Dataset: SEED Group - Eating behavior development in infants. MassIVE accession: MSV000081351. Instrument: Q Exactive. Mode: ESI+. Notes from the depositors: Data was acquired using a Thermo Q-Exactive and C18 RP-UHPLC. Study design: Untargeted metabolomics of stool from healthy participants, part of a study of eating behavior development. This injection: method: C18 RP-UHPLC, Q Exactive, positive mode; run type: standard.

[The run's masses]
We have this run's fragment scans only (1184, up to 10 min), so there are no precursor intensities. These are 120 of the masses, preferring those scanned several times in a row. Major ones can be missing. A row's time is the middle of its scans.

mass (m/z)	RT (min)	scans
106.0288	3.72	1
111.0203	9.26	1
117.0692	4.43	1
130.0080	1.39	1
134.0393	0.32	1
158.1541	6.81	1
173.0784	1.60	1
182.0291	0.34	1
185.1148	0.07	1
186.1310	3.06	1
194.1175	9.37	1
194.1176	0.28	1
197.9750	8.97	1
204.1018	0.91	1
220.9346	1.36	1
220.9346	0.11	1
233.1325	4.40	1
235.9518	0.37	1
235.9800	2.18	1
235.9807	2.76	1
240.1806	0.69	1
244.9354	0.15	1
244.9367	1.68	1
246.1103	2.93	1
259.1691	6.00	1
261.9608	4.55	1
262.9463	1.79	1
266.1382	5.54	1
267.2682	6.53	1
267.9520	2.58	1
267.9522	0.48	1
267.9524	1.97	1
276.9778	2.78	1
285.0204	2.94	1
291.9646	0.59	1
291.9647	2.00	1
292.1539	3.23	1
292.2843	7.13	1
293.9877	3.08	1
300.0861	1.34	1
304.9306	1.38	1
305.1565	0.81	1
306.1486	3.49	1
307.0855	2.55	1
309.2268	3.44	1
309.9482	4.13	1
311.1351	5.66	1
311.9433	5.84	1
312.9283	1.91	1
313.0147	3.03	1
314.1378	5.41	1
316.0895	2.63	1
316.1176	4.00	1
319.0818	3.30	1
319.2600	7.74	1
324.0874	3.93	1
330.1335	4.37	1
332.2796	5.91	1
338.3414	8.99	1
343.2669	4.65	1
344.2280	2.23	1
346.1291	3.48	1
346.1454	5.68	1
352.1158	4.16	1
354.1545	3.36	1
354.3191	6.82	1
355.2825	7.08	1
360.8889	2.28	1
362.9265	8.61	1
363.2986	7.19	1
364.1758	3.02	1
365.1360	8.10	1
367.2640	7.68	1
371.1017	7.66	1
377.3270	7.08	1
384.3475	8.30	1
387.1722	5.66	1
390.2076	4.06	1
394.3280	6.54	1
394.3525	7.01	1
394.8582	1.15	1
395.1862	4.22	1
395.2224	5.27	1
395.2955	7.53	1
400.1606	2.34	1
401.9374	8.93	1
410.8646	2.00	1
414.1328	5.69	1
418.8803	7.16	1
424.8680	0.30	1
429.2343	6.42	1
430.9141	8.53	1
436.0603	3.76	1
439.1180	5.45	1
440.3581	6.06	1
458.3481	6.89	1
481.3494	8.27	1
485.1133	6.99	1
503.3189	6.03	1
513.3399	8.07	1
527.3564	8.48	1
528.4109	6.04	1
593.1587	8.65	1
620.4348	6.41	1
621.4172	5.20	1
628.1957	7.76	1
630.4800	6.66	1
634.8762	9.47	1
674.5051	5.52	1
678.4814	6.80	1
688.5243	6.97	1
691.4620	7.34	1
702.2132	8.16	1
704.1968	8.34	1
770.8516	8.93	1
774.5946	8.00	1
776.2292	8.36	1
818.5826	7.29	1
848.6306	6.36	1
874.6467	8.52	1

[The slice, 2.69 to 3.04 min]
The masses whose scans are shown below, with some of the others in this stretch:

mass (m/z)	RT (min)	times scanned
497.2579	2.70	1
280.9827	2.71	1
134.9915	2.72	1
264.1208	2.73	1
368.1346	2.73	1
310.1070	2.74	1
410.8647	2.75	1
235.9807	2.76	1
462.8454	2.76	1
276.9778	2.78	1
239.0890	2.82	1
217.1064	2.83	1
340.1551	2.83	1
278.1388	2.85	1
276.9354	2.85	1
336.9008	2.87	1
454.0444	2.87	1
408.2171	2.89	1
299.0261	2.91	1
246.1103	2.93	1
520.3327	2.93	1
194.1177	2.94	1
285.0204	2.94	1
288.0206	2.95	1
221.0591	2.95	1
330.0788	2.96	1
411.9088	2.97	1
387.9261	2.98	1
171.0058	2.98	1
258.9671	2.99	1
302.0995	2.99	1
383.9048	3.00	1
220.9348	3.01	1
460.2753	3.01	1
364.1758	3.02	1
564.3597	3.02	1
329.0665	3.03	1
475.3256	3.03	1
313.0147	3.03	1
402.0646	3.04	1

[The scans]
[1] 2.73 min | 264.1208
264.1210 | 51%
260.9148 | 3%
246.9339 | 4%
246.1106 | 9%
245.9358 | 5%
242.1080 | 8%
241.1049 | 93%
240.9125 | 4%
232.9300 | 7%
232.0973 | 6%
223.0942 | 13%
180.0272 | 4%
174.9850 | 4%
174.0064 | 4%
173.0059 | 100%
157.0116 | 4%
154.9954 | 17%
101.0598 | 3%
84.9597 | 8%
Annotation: Tentative composition C14H18NO4+. A better scan would help confirm this. Much of the strong signal is not assigned to this ion.

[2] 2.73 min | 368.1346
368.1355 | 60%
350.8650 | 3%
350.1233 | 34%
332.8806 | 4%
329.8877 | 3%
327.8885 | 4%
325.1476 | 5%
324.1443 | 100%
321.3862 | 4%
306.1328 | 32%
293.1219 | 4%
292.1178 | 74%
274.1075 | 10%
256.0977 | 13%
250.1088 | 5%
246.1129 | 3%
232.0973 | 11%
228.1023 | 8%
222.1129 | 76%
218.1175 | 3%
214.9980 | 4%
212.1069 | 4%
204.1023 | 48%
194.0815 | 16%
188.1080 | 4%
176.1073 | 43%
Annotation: Likely formula C17H21NO8 ([M+H]+, ion C17H22NO8+).
Peak assignments:
- 368.1355 C17H22NO8+ (precursor)
- 350.1233 C17H20NO7+ (loss of H2O)
- 324.1443 C16H22NO6+ (loss of CO2)
- 306.1328 C16H20NO5+ (loss of CH2O3)
- 292.1178 C15H18NO5+ (loss of C2H4O3)
- 274.1075 C15H16NO4+ (loss of C2H6O4)
- 256.0977 C15H14NO3+
- 250.1088 C13H16NO4+ (loss of C4H6O4)
- 232.0973 C13H14NO3+ (loss of C4H8O5)
- 228.1023 C14H14NO2+ (loss of C3H8O6)
- 222.1129 C12H16NO3+ (loss of C5H6O5)
- 212.1069 C14H14NO+ (loss of C3H8O7)
- 204.1023 C12H14NO2+ (loss of C5H8O6)
- 194.0815 C10H12NO3+ (loss of C7H10O5)
- 176.1073 C11H14NO+ (loss of C6H8O7)

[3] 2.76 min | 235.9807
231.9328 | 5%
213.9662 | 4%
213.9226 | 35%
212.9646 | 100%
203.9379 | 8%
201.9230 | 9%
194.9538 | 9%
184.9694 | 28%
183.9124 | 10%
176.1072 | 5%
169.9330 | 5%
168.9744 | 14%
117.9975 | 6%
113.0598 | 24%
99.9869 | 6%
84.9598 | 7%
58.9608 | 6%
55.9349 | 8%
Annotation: Reads as inorganic or metal-containing ion.

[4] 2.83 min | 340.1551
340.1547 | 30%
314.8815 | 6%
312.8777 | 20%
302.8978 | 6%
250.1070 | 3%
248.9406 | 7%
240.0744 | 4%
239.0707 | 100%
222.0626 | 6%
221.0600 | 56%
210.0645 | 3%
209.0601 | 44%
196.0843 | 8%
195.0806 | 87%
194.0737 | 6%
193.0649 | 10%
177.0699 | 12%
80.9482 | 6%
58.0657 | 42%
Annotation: The ion is C20H22NO4+.
Peak assignments:
- 340.1547 C20H22NO4+ (precursor)
- 239.0707 C15H11O3+ (loss of C5H11NO)
- 221.0600 C15H9O2+ (loss of C5H13NO2)
- 209.0601 C14H9O2+ (loss of C6H13NO2)
- 195.0806 C14H11O+ (loss of C6H11NO3)
- 193.0649 C14H9O+ (loss of C6H13NO3)
- 177.0699 C14H9+ (loss of C6H13NO4)
- 58.0657 C3H8N+

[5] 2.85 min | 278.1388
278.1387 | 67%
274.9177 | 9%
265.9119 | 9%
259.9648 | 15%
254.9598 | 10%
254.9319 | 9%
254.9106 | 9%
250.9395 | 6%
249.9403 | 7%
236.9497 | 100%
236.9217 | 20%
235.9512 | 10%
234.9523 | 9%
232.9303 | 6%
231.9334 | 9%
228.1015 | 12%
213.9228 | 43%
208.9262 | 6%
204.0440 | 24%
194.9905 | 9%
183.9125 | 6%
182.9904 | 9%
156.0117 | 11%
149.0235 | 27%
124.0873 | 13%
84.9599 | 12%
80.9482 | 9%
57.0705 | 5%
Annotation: Tentative composition C13H21NNaO4+. This ion alone may not settle the call. Much of the strong signal is not assigned to this ion.

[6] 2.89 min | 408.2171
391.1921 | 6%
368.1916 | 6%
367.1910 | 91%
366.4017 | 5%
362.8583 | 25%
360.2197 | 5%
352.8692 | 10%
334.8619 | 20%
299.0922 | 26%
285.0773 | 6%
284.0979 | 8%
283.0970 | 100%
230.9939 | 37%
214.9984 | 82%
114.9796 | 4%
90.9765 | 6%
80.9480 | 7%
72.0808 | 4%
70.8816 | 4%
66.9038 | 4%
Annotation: Tentative composition C16H35NNaO9+. This ion alone may not settle the call. Much of the strong signal is not assigned to this ion.

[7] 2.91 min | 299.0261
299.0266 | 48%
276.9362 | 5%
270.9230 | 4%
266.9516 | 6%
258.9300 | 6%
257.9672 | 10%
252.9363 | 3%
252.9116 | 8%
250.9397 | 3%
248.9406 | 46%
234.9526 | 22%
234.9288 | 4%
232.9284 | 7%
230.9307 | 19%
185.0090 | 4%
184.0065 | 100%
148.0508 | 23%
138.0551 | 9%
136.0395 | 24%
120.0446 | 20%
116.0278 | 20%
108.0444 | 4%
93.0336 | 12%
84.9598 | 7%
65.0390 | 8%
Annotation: Likely formula C10H10N4O3S2 ([M+H]+, ion C10H11N4O3S2+). A better scan would help confirm this.
Peak assignments:
- 299.0266 C10H11N4O3S2+ (precursor)
- 184.0065 C7H6NO3S+ (loss of C3H5N3S)
- 148.0508 C7H6N3O+ (loss of C3H5NO2S2)
- 138.0551 C7H8NO2+ (loss of C3H3N3OS2)
- 136.0395 C7H6NO2+ (loss of C3H5N3OS2)
- 120.0446 C7H6NO+ (loss of C3H5N3O2S2)
- 116.0278 C3H6N3S+ (loss of C7H5NO3S)
- 93.0336 C6H5O+
- 65.0390 C5H5+
Chance of each structure for C10H10N4O3S2 [M+H]+:
- Cc1nnc(NS(=O)(=O)c2ccc(NC=O)cc2)s1 (in silico), p=0.08
- 4-[(5-methyl-1,3,4-thiadiazol-2-yl)sulfamoyl]benzamide, Cc1nnc(NS(=O)(=O)c2ccc(C(N)=O)cc2)s1, p=0.03
- other, p=0.89

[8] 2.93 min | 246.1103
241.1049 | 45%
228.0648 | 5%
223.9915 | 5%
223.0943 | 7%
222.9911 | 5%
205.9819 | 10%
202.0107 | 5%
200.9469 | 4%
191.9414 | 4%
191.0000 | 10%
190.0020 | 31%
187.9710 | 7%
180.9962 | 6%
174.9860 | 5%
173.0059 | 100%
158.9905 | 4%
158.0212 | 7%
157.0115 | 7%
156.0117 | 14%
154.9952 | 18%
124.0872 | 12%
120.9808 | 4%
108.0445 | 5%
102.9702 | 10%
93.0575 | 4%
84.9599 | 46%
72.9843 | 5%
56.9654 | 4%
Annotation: Tentative composition C14H16NO3+. A better scan would help confirm this. Much of the strong signal is not assigned to this ion.

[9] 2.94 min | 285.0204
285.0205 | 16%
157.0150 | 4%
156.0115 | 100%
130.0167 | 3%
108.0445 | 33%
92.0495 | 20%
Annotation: Level 2: Sulfachloropyridazine | C10H9ClN4O2S | [M+H]+ | Nc1ccc(S(=O)(=O)Nc2ccc(Cl)nn2)cc1 Alternative with the same formula: Sulfaclozine (Nc1ccc(S(=O)(=O)Nc2cncc(Cl)n2)cc1). (Benzenoids > Benzene and substituted derivatives).
Peak assignments:
- 285.0205 C10H10ClN4O2S+ (precursor)
- 156.0115 C6H6NO2S+ (loss of C4H4ClN3)
- 130.0167 C4H5ClN3+ (loss of C6H5NO2S)
- 108.0445 C6H6NO+ (loss of C4H4ClN3OS)
- 92.0495 C6H6N+ (loss of C4H4ClN3O2S)

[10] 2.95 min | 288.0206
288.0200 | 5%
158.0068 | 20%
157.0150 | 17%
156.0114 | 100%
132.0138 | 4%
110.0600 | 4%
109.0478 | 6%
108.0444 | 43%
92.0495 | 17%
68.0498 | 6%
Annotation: Tentatively Cc1onc(NS(=O)(=O)c2ccc(N)cc2)c1Cl (C10H10ClN3O3S, [M+H]+).
Peak assignments:
- 288.0200 C10H11ClN3O3S+ (precursor)
- 156.0114 C6H6NO2S+ (loss of C4H5ClN2O)
- 110.0600 C6H8NO+ (loss of C4H3ClN2O2S)
- 108.0444 C6H6NO+ (loss of C4H5ClN2O2S)
- 92.0495 C6H6N+ (loss of C4H5ClN2O3S)
- 68.0498 C4H6N+
Chance of each structure for C10H10ClN3O3S [M+H]+:
- Cc1onc(NS(=O)(=O)c2ccc(N)cc2)c1Cl, p=0.67
- other, p=0.33

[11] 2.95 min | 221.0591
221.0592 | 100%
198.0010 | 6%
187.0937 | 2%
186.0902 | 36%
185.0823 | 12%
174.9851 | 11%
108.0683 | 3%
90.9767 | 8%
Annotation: Tentative composition C10H10ClN4+. This spectrum alone may not be enough to confirm it.
Peak assignments:
- 221.0592 C10H10ClN4+ (precursor)
- 185.0823 C10H9N4+ (loss of HCl)
Chance of each structure for C10H9ClN4 [M+H]+:
- 4-N-(6-chloropyridazin-3-yl)benzene-1,4-diamine, Nc1ccc(Nc2ccc(Cl)nn2)cc1, p=0.04
- Nc1ccc(Nc2nccc(Cl)n2)cc1 (in silico), p=0.04
- 4-N-(5-chloropyrimidin-2-yl)benzene-1,4-diamine, Nc1ccc(Nc2ncc(Cl)cn2)cc1, p=0.04
- other, p=0.88

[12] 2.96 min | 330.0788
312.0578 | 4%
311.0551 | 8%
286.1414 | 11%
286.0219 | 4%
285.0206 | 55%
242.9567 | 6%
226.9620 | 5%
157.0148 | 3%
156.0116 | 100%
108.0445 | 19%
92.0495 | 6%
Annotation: Losses from the precursor: C2H7N to 285.0206. Candidate ion formulas, none certain: C17H16NO4S+, score 0.64. The first would be C17H15NO4S as [M+H]+. If C17H16NO4S+: assigned product ions: 285.0206 C15H9O4S+, 156.0116 C6H6NO2S+, 108.0445 C6H6NO+, 92.0495 C6H6N+.

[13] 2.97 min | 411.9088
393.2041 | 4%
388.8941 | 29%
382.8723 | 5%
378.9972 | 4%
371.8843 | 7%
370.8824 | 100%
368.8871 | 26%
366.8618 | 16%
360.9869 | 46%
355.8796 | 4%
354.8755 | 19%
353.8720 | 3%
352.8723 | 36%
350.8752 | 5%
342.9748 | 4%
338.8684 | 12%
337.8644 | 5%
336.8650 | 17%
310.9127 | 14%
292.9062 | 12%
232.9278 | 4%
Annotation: Reads as inorganic or metal-containing ion.

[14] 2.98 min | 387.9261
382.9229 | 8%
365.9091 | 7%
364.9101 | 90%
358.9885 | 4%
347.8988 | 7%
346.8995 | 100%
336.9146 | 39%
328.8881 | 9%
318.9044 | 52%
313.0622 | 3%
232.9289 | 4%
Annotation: Reads as inorganic or metal-containing ion.

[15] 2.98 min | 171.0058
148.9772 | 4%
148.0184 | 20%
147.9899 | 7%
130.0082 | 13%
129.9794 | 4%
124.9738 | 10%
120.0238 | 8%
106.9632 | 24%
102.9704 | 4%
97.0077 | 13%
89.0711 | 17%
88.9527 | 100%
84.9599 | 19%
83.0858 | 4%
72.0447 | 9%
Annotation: Tentative composition C8H4NaO3+. This ion alone may not settle the call. Much of the strong signal is not assigned to this ion.

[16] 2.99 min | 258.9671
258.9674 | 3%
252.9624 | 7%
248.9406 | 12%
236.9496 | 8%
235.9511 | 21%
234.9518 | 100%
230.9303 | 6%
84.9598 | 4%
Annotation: Reads as inorganic or metal-containing ion.

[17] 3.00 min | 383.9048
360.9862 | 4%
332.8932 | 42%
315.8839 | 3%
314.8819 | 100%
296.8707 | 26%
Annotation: Reads as inorganic or metal-containing ion.

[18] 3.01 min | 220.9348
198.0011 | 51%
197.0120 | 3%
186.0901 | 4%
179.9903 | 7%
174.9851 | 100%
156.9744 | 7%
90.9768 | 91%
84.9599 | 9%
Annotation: Reads as inorganic or metal-containing ion.

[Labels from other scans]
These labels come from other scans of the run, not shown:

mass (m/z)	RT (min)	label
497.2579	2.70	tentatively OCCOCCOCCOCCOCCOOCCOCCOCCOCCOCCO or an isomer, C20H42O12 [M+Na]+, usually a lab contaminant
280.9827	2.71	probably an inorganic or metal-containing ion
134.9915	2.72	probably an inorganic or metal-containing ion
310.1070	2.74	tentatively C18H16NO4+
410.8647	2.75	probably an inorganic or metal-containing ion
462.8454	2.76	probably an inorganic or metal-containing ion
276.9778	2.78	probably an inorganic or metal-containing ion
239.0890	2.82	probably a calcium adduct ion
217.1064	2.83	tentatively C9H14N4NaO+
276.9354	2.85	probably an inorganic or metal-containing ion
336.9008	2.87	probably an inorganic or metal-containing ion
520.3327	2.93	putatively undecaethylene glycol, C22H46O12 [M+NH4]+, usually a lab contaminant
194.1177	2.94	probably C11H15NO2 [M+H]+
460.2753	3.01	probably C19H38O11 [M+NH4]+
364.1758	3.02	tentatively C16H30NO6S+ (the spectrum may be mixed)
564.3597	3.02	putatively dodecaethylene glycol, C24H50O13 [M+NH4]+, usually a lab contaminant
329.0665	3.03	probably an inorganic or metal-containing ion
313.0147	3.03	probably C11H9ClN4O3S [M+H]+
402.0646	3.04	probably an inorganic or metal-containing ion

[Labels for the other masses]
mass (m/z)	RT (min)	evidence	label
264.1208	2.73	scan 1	tentatively C14H18NO4+ (the spectrum may be mixed)
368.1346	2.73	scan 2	probably C17H21NO8 [M+H]+
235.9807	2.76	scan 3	probably an inorganic or metal-containing ion
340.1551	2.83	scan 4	C20H22NO4+
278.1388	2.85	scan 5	tentatively C13H21NNaO4+ (the spectrum may be mixed)
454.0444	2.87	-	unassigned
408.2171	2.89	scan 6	tentatively C16H35NNaO9+ (the spectrum may be mixed)
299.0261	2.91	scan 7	probably C10H10N4O3S2 [M+H]+
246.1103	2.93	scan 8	tentatively C14H16NO3+ (the spectrum may be mixed)
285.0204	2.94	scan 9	putatively Sulfachloropyridazine or an isomer, C10H9ClN4O2S [M+H]+, often an added standard
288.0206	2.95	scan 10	tentatively Cc1onc(NS(=O)(=O)c2ccc(N)cc2)c1Cl, C10H10ClN3O3S [M+H]+, often an added standard
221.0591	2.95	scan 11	tentatively C10H10ClN4+
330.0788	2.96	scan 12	unassigned
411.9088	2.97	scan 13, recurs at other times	probably an inorganic or metal-containing ion (perhaps background, or a peak's tail)
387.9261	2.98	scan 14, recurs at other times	probably an inorganic or metal-containing ion (perhaps background, or a peak's tail)
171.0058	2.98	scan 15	tentatively C8H4NaO3+ (the spectrum may be mixed)
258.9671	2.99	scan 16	probably an inorganic or metal-containing ion
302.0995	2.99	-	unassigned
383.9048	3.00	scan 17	probably an inorganic or metal-containing ion
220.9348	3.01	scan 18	probably an inorganic or metal-containing ion
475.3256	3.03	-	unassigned